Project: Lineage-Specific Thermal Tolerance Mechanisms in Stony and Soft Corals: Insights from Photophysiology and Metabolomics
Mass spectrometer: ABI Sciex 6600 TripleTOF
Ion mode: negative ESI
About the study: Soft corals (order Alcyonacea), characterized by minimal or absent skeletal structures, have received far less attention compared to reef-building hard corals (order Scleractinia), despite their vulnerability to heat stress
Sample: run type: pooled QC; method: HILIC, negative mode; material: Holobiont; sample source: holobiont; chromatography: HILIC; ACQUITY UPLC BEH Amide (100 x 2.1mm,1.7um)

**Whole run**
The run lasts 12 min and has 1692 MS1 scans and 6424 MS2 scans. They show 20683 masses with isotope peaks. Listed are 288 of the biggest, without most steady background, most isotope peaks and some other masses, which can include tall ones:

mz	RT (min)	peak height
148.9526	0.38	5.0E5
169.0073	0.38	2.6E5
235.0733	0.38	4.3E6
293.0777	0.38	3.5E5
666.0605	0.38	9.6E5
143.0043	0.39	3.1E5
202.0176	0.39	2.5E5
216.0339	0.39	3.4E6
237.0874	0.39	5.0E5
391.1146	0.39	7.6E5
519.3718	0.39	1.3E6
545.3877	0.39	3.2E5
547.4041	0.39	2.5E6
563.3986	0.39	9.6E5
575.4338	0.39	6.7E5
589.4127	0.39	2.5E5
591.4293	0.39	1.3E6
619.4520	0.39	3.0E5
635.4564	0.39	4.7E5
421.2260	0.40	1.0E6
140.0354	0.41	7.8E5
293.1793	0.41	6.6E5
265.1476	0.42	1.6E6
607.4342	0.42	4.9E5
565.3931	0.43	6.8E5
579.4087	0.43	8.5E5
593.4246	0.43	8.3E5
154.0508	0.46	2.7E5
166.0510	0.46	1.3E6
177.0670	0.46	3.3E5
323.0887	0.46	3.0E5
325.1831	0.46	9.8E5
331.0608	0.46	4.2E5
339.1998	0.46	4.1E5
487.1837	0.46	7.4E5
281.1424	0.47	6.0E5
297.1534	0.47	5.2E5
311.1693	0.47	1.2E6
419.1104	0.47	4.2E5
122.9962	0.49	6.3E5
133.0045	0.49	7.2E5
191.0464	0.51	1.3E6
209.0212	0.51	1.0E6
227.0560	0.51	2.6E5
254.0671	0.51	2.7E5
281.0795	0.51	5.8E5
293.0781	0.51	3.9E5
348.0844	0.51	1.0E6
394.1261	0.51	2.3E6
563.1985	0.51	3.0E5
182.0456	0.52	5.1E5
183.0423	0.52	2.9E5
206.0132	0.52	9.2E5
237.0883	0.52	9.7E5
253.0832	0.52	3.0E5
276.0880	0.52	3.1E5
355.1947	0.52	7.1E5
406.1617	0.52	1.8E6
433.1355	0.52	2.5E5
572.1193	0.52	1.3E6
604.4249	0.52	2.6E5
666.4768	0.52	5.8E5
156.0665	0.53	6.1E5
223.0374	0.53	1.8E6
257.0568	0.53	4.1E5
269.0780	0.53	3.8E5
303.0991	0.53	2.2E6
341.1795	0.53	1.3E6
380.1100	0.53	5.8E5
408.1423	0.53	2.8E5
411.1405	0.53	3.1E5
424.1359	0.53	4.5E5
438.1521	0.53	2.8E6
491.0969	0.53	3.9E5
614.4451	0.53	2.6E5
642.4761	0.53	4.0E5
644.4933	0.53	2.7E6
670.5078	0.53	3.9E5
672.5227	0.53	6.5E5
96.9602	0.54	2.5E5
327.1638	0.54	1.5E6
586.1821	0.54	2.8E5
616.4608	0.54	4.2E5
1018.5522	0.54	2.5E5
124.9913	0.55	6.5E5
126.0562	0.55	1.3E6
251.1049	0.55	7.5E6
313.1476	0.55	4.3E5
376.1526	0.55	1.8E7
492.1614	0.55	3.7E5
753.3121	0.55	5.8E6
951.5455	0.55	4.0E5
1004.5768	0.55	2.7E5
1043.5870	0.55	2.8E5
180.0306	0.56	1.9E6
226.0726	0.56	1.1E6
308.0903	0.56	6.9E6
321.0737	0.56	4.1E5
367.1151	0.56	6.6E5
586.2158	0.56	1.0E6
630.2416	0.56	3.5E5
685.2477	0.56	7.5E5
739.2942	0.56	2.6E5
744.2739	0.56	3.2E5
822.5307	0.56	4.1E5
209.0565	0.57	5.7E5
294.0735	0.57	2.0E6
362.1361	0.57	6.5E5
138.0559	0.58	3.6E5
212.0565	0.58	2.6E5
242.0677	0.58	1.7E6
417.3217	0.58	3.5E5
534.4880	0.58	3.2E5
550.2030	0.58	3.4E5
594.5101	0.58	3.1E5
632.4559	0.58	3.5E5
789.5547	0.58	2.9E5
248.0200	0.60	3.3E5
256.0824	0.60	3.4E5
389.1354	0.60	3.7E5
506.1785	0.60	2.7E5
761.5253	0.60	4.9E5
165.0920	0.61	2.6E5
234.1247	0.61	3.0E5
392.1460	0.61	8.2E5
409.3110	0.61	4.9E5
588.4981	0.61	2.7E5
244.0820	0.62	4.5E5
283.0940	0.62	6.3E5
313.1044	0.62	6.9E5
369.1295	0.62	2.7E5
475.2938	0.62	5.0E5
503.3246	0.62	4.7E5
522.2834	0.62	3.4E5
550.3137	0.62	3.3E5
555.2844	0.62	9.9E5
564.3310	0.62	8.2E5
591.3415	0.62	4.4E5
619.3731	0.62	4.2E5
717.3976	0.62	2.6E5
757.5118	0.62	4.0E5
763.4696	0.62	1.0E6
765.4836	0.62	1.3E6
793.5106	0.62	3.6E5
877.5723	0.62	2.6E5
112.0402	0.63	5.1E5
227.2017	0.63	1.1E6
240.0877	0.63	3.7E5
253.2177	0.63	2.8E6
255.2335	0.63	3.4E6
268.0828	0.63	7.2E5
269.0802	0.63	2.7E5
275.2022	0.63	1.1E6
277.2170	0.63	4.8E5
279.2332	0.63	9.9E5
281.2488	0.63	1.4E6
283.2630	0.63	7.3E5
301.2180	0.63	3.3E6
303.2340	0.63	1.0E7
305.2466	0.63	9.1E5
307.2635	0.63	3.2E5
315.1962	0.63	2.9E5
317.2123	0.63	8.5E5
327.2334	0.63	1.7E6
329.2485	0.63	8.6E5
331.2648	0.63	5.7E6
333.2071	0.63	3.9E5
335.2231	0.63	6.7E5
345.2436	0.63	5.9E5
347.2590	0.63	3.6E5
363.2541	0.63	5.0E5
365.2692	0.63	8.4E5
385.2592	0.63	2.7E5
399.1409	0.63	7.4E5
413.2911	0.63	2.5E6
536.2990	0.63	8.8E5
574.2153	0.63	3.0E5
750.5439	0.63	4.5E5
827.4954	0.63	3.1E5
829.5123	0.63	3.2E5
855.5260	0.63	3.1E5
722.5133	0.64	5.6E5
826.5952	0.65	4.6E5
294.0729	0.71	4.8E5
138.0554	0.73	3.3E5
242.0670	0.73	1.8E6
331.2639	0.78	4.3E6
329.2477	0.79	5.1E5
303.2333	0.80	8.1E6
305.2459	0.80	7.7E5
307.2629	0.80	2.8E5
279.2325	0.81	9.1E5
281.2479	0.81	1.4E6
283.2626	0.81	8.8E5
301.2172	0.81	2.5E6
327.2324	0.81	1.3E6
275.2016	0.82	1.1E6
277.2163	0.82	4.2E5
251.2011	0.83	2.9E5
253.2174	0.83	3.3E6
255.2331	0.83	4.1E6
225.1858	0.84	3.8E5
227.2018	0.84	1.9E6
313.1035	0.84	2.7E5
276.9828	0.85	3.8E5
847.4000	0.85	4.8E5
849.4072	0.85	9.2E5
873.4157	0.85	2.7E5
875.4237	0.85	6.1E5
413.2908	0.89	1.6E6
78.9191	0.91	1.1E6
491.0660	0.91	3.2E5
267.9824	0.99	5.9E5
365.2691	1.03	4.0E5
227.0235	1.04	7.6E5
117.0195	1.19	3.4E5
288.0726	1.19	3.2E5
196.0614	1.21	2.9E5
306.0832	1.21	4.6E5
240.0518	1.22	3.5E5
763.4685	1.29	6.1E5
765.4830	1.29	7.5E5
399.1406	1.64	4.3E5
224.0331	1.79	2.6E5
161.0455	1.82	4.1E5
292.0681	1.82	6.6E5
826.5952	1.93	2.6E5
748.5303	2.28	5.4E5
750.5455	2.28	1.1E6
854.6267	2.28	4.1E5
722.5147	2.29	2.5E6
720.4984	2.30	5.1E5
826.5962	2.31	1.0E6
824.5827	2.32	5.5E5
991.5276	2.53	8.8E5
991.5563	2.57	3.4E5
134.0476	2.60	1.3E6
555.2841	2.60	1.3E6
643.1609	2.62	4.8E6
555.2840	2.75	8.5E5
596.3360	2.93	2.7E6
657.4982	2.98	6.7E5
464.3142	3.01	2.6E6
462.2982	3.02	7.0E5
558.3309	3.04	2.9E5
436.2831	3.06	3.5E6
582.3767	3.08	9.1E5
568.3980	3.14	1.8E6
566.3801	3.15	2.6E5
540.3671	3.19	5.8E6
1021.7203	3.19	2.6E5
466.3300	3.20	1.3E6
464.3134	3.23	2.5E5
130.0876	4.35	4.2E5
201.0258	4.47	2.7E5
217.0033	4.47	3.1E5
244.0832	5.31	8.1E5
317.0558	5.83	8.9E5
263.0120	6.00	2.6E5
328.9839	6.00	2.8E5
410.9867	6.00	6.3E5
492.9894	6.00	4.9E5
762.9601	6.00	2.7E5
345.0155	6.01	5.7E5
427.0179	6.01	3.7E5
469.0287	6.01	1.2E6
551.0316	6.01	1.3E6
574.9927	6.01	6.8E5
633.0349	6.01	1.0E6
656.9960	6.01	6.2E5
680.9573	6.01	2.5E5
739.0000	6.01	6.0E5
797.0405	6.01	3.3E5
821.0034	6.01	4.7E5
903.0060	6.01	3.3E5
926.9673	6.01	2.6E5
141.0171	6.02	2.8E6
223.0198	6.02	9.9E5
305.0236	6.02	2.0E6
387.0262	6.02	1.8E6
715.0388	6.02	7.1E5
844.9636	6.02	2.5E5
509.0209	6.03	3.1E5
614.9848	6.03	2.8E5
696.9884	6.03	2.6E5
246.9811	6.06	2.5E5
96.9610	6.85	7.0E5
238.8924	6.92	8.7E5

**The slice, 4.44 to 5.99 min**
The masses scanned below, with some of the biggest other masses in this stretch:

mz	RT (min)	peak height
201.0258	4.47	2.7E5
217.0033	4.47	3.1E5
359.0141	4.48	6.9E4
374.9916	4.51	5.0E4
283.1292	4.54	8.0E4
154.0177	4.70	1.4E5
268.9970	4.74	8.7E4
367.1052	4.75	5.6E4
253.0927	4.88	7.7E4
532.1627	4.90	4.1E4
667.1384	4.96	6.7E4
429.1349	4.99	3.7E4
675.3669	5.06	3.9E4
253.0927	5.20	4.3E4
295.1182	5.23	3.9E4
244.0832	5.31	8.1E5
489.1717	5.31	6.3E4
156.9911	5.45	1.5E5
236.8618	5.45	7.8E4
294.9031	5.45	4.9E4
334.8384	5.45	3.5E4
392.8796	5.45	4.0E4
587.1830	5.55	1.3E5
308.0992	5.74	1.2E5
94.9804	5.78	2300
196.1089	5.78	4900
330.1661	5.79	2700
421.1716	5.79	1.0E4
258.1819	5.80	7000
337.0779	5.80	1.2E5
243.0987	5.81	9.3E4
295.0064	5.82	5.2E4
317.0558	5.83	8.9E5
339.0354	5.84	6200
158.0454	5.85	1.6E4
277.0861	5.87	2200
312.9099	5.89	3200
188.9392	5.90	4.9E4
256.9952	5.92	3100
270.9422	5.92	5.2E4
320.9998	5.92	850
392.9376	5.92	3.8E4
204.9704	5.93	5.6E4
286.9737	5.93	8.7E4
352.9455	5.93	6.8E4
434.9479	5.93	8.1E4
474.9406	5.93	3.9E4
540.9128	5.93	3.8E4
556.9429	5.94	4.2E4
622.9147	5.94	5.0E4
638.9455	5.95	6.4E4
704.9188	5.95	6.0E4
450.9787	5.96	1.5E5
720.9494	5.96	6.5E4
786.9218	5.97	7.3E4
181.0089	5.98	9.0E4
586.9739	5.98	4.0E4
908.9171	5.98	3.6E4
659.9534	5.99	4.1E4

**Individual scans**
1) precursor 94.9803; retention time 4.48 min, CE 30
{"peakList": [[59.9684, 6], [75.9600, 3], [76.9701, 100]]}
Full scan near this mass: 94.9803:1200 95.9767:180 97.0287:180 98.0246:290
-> The ion is CH3O3S-. A better scan would help confirm this.
Structure candidates for CH4O3S [M-H]-, most likely first: Methanesulfonic acid, CS(=O)(=O)O 0.11 | hydroxymethanesulfinic acid, O=S(O)CO 0.03 | sulfanylmethanetriol, OC(O)(O)S 0.03 | none of these 0.83
Assigned peaks: 76.9701 CHO2S- (H2O lost)

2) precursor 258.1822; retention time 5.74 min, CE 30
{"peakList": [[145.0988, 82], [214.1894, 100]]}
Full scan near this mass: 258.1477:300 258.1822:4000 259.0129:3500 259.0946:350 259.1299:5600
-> Ion formula probably C12H24N3O3-. A better scan would help confirm this.

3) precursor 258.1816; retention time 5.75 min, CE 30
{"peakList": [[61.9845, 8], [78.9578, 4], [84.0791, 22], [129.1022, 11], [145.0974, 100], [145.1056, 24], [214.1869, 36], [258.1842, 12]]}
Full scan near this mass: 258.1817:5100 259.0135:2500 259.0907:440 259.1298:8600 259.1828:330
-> Ion C12H24N3O3-, likely [M-H]- of C12H25N3O3; structure open. A better scan would help confirm this.
Assigned peaks: 129.1022 C6H13N2O- (C6H11NO2 lost) | 145.0974 C6H13N2O2- (C6H11NO lost) | 258.1842 C12H24N3O3- (precursor)

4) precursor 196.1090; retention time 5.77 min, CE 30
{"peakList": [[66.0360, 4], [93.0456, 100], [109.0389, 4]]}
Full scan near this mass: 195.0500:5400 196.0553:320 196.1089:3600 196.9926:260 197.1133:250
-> Ion C9H14N3O2-, likely [M-H]- of C9H15N3O2; structure open. Class: Carboxylic acids and derivatives.
Structure candidates for C9H15N3O2 [M-H]-, most likely first: Hercynine, C[N+](C)(C)C(Cc1cnc[nH]1)C(=O)[O-] 0.45 | 3-(1H-imidazol-5-yl)-2-(propylamino)propanoic acid, CCCNC(Cc1cnc[nH]1)C(=O)O 0.03 | none of these 0.52
Assigned peaks: 66.0360 C4H4N- (C5H10N2O2 lost) | 93.0456 C5H5N2- (C4H9NO2 lost) | 109.0389 C5H5N2O- (C4H9NO lost)

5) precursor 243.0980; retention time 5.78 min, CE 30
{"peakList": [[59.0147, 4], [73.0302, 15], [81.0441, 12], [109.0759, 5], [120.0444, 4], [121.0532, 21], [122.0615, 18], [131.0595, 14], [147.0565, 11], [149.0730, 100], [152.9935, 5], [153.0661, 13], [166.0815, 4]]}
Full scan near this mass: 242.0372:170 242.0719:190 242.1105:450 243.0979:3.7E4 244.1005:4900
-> Ion formula probably C10H15N2O5-.
Assigned peaks: 59.0147 C2H3O2- (C8H12N2O3 lost) | 73.0302 C3H5O2- (C7H10N2O3 lost) | 81.0441 C4H5N2- (C6H10O5 lost) | 109.0759 C6H9N2- (C4H6O5 lost) | 122.0615 C7H8NO- (C3H7NO4 lost) | 147.0565 C8H7N2O- | 149.0730 C8H9N2O- (C2H6O4 lost) | 153.0661 C7H9N2O2- (C3H6O3 lost)

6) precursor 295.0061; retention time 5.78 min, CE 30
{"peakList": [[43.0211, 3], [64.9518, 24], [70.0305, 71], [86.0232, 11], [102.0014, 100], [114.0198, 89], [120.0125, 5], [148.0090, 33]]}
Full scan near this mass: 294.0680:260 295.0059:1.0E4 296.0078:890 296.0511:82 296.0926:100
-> Ion C8H11N2O6S2-, likely [M-H]- of C8H12N2O6S2; structure open. Class: Carboxylic acids and derivatives.
Structure candidates for C8H12N2O6S2 [M-H]-, most likely first: O=CNC(CSSCC(NC=O)C(=O)O)C(=O)O 0.48 | O=CNC(CSSCC(C=O)NC(=O)O)C(=O)O 0.12 | NC(CSSCC(C(=O)O)N(C=O)C=O)C(=O)O 0.06 | none of these 0.34
Assigned peaks: 64.9518 HS2- | 70.0305 C3H4NO- | 86.0232 C3H4NO2- | 102.0014 C3H4NOS- (C5H7NO5S lost) | 114.0198 C4H4NO3- (C4H7NO3S2 lost) | 120.0125 C3H6NO2S- (C5H5NO4S lost)

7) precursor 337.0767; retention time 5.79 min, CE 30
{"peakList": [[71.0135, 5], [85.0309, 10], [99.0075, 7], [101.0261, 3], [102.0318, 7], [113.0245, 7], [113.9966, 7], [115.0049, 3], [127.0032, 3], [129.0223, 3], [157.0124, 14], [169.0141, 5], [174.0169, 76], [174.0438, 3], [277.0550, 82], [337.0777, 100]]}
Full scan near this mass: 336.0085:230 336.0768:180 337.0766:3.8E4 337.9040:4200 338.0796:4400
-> Tentative: ascorbyl glucoside (C12H18O11, [M-H]-), O=C1OC(C(O)CO)C(O)=C1OC1OC(CO)C(O)C(O)C1O, or a close isomer. Compound class: Fatty Acyls.
Assigned peaks: 71.0135 C3H3O2- | 99.0075 C4H3O3- | 113.0245 C5H5O3- | 157.0124 C6H5O5- (C6H12O6 lost) | 277.0550 C10H13O9- (C2H4O2 lost) | 337.0777 C12H17O11- (precursor)

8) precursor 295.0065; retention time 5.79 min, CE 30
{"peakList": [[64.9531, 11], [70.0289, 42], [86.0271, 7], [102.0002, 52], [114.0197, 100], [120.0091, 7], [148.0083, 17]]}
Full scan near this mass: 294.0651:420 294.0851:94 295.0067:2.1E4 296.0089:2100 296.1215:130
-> Ion C8H11N2O6S2-, likely [M-H]- of C8H12N2O6S2; structure open. Class: Carboxylic acids and derivatives.
Structure candidates for C8H12N2O6S2 [M-H]-, most likely first: O=CNC(CSSCC(NC=O)C(=O)O)C(=O)O 0.48 | O=CNC(CSSCC(C=O)NC(=O)O)C(=O)O 0.12 | NC(CSSCC(C(=O)O)N(C=O)C=O)C(=O)O 0.06 | none of these 0.34
Assigned peaks: 64.9531 HS2- | 70.0289 C3H4NO- | 102.0002 C3H4NOS- (C5H7NO5S lost) | 114.0197 C4H4NO3- (C4H7NO3S2 lost) | 148.0083 C4H6NO3S- (C4H5NO3S lost)

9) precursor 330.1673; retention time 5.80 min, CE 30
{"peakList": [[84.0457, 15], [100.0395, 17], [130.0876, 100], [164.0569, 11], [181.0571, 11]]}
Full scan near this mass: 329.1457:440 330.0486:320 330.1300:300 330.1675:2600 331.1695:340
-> Tentative formulas, best first: C14H24N3O6- 0.69; C12H29NO7P- 0.15. Top candidate: [M-H]- of C14H25N3O6. If C14H24N3O6-: assigned ions: 164.0569 C5H10NO5-, 130.0876 C6H12NO2-, 100.0395 C4H6NO2-, 84.0457 C4H6NO-. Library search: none.

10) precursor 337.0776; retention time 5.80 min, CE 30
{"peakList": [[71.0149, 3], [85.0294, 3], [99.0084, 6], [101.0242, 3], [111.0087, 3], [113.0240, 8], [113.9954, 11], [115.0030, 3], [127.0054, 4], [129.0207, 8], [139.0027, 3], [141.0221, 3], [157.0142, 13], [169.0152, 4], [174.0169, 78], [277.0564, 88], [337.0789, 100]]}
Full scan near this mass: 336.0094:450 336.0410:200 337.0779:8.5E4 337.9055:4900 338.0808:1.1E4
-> C12H18O11, [M-H]-: ascorbyl glucoside or an isomer (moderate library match). O=C1OC(C(O)CO)C(O)=C1OC1OC(CO)C(O)C(O)C1O. Belongs to Lipids and lipid-like molecules > Fatty Acyls.
Assigned peaks: 71.0149 C3H3O2- | 99.0084 C4H3O3- | 113.0240 C5H5O3- | 157.0142 C6H5O5- (C6H12O6 lost) | 277.0564 C10H13O9- (C2H4O2 lost) | 337.0789 C12H17O11- (precursor)

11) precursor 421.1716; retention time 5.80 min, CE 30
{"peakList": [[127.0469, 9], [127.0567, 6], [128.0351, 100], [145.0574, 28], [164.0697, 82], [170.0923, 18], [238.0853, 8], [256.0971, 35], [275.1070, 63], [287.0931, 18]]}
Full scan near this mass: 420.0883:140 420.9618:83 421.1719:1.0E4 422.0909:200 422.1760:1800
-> The ion is C19H25N4O7-.
Assigned peaks: 128.0351 C5H6NO3- | 170.0923 C7H12N3O2- | 256.0971 C15H14NO3- (C4H11N3O4 lost)

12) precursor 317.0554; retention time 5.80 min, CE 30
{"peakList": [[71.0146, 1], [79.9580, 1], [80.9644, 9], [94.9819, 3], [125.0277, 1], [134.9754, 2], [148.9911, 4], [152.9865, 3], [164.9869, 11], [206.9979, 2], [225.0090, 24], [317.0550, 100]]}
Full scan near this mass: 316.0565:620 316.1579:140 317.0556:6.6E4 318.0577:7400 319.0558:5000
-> Ion C9H17O10S-, likely [M-H]- of C9H18O10S; structure open.
Structure candidates for C9H18O10S [M-H]-, most likely first: O=S(=O)(O)CC1OC(OCC(O)CO)C(O)C(O)C1O 0.44 | O=S(=O)(O)CC1OC(OC(CO)CO)C(O)C(O)C1O 0.19 | none of these 0.37
Assigned peaks: 80.9644 HO3S- | 94.9819 CH3O3S- | 125.0277 C3H9O3S- (C6H8O7 lost) | 134.9754 C3H3O4S- (C6H14O6 lost) | 148.9911 C4H5O4S- (C5H12O6 lost) | 152.9865 C3H5O5S- (C6H12O5 lost) | 164.9869 C4H5O5S- (C5H12O5 lost) | 206.9979 C6H7O6S- | 225.0090 C6H9O7S- (C3H8O3 lost) | 317.0550 C9H17O10S- (precursor)

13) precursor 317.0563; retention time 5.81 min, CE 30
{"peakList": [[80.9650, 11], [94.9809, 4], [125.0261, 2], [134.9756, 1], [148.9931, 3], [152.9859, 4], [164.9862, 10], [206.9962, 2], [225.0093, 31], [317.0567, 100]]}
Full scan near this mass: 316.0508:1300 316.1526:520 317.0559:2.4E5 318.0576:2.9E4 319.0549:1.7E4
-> Ion C9H17O10S-, likely [M-H]- of C9H18O10S; structure open.

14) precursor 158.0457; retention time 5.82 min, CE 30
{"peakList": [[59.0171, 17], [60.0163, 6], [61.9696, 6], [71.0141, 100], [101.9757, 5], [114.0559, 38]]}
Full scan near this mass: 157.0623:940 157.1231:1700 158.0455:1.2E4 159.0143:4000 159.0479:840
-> Ion C6H8NO4-, likely [M-H]- of C6H9NO4; structure open. Class: Carboxylic acids and derivatives.
Assigned peaks: 71.0141 C3H3O2- (C3H5NO2 lost) | 114.0559 C5H8NO2- (CO2 lost)

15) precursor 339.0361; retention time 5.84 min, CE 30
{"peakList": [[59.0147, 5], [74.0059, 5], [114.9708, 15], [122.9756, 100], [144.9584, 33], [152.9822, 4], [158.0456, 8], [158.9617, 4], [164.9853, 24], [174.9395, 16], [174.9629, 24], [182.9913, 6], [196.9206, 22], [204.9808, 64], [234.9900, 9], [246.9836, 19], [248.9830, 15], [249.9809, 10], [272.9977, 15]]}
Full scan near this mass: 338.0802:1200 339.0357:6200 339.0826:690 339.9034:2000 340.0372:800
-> Comes out with scan 12, and together they fit one molecule, C9H18O10S, as [M-H]- there and [M+Na-2H]- here. The ion is then C9H16NaO10S-.
Assigned peaks: 59.0147 C2H3O2- | 122.9756 C2H3O4S- | 164.9853 C4H5O5S- (C5H11NaO5 lost) | 204.9808 C6H5O6S-

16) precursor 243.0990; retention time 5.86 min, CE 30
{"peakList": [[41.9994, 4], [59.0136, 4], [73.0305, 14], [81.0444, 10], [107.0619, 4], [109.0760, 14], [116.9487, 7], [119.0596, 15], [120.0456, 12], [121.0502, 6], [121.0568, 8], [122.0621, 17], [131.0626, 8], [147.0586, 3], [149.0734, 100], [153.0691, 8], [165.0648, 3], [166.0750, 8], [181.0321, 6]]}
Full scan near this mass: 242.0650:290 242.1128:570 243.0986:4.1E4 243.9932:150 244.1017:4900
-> Ion formula probably C10H15N2O5-.

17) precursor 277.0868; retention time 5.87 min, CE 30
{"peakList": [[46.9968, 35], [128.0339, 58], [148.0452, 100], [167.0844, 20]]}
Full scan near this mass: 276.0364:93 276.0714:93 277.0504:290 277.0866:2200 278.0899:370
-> The ion is C10H17N2O5S-.

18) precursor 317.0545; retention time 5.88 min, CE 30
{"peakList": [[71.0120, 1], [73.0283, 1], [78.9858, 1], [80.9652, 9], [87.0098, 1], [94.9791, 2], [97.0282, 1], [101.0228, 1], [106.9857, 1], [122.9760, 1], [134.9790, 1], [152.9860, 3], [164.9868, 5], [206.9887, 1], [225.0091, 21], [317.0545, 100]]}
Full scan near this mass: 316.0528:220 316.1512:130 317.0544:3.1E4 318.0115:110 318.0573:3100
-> Ion C9H17O10S-, likely [M-H]- of C9H18O10S; structure open.
Structure candidates for C9H18O10S [M-H]-, most likely first: O=S(=O)(O)CC1OC(OCC(O)CO)C(O)C(O)C1O 0.44 | O=S(=O)(O)CC1OC(OC(CO)CO)C(O)C(O)C1O 0.19 | none of these 0.37
Assigned peaks: 78.9858 CH3O2S- | 80.9652 HO3S- | 87.0098 C3H3O3- | 94.9791 CH3O3S- | 97.0282 C5H5O2- | 101.0228 C4H5O3- | 152.9860 C3H5O5S- (C6H12O5 lost) | 164.9868 C4H5O5S- (C5H12O5 lost) | 225.0091 C6H9O7S- (C3H8O3 lost) | 317.0545 C9H17O10S- (precursor)

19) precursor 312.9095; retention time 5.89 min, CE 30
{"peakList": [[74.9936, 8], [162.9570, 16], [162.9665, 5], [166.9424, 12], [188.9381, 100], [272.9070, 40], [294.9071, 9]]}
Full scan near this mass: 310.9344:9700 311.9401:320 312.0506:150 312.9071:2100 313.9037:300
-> Reads as inorganic or metal-containing ion.

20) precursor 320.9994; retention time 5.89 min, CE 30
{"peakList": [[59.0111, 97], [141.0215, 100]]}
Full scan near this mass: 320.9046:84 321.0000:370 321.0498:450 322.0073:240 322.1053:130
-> Probably not a sample metabolite as such: salt cluster ion, C8H12O8Na2K-. The spectrum may be mixed.

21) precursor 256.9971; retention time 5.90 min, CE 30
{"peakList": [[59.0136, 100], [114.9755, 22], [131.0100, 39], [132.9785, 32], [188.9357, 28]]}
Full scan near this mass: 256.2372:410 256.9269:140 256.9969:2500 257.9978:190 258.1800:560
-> Losses from the precursor: C5H8 to 188.9357. Low-mass fragments fit 59.0136 C2H3O2-. Tentative formulas, best first: C6H11O7P2- 0.34. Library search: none.

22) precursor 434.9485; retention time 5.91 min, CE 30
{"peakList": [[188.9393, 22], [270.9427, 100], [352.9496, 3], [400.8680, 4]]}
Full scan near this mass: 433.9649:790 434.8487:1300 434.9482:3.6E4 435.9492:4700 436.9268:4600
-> Reads as inorganic or metal-containing ion.

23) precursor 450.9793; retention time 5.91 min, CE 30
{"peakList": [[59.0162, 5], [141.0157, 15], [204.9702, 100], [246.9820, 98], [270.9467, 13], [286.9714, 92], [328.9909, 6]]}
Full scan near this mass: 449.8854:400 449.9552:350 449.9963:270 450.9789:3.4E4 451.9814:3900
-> Reads as inorganic or metal-containing ion.

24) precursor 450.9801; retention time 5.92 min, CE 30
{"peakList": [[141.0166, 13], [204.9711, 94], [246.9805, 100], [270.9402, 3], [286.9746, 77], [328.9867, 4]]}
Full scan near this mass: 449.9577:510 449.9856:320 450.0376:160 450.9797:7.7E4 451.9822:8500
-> Reads as inorganic or metal-containing ion.

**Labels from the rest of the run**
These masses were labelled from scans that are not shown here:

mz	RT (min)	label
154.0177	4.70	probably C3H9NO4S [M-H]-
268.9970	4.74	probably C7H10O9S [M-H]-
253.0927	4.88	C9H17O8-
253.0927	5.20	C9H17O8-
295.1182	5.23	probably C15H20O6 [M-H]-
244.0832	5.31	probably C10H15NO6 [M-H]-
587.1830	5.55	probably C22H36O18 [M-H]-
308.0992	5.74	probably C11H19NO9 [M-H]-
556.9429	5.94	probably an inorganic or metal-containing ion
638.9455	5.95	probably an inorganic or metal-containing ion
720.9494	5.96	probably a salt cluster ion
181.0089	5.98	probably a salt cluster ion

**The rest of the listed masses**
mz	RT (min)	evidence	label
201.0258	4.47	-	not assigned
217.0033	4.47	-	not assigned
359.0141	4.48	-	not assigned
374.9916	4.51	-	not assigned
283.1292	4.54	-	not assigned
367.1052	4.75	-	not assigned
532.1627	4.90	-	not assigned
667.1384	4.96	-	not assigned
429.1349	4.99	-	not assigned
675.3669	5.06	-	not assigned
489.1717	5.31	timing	probably [2M-H]- of the molecule that gives 244.0832 (C10H15NO6)
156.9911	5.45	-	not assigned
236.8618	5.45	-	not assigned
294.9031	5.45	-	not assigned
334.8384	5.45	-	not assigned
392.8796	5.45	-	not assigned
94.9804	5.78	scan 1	probably CH3O3S-
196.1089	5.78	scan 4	probably C9H15N3O2 [M-H]-
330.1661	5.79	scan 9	not assigned
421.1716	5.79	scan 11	C19H25N4O7-
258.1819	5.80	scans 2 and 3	probably C12H25N3O3 [M-H]-
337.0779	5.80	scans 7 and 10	tentatively ascorbyl glucoside or an isomer, C12H18O11 [M-H]-
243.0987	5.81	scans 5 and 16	tentatively C10H15N2O5-
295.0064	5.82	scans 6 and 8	probably C8H12N2O6S2 [M-H]-
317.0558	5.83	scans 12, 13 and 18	probably C9H18O10S [M-H]-
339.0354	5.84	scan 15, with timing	probably [M+Na-2H]- of the molecule that gives 317.0558 (C9H18O10S)
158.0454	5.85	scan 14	probably C6H9NO4 [M-H]-
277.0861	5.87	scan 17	probably C10H17N2O5S-
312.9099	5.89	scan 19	probably an inorganic or metal-containing ion
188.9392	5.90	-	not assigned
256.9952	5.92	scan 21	not assigned
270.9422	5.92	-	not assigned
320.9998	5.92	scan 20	probably a salt cluster ion
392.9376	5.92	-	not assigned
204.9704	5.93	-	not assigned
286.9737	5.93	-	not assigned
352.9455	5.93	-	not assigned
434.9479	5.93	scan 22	probably an inorganic or metal-containing ion
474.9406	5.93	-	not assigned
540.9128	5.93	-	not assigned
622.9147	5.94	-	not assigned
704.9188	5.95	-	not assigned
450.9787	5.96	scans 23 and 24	probably an inorganic or metal-containing ion
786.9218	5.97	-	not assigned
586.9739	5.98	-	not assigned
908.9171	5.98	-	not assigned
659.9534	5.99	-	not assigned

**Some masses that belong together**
- At 5.31 min, 2 masses probably come from one molecule, C10H15NO6: 244.0832 [M-H]- and 489.1717 [2M-H]-.
- At 5.83 min, 2 masses probably come from one molecule, C9H18O10S: 317.0558 [M-H]- and 339.0354 [M+Na-2H]-.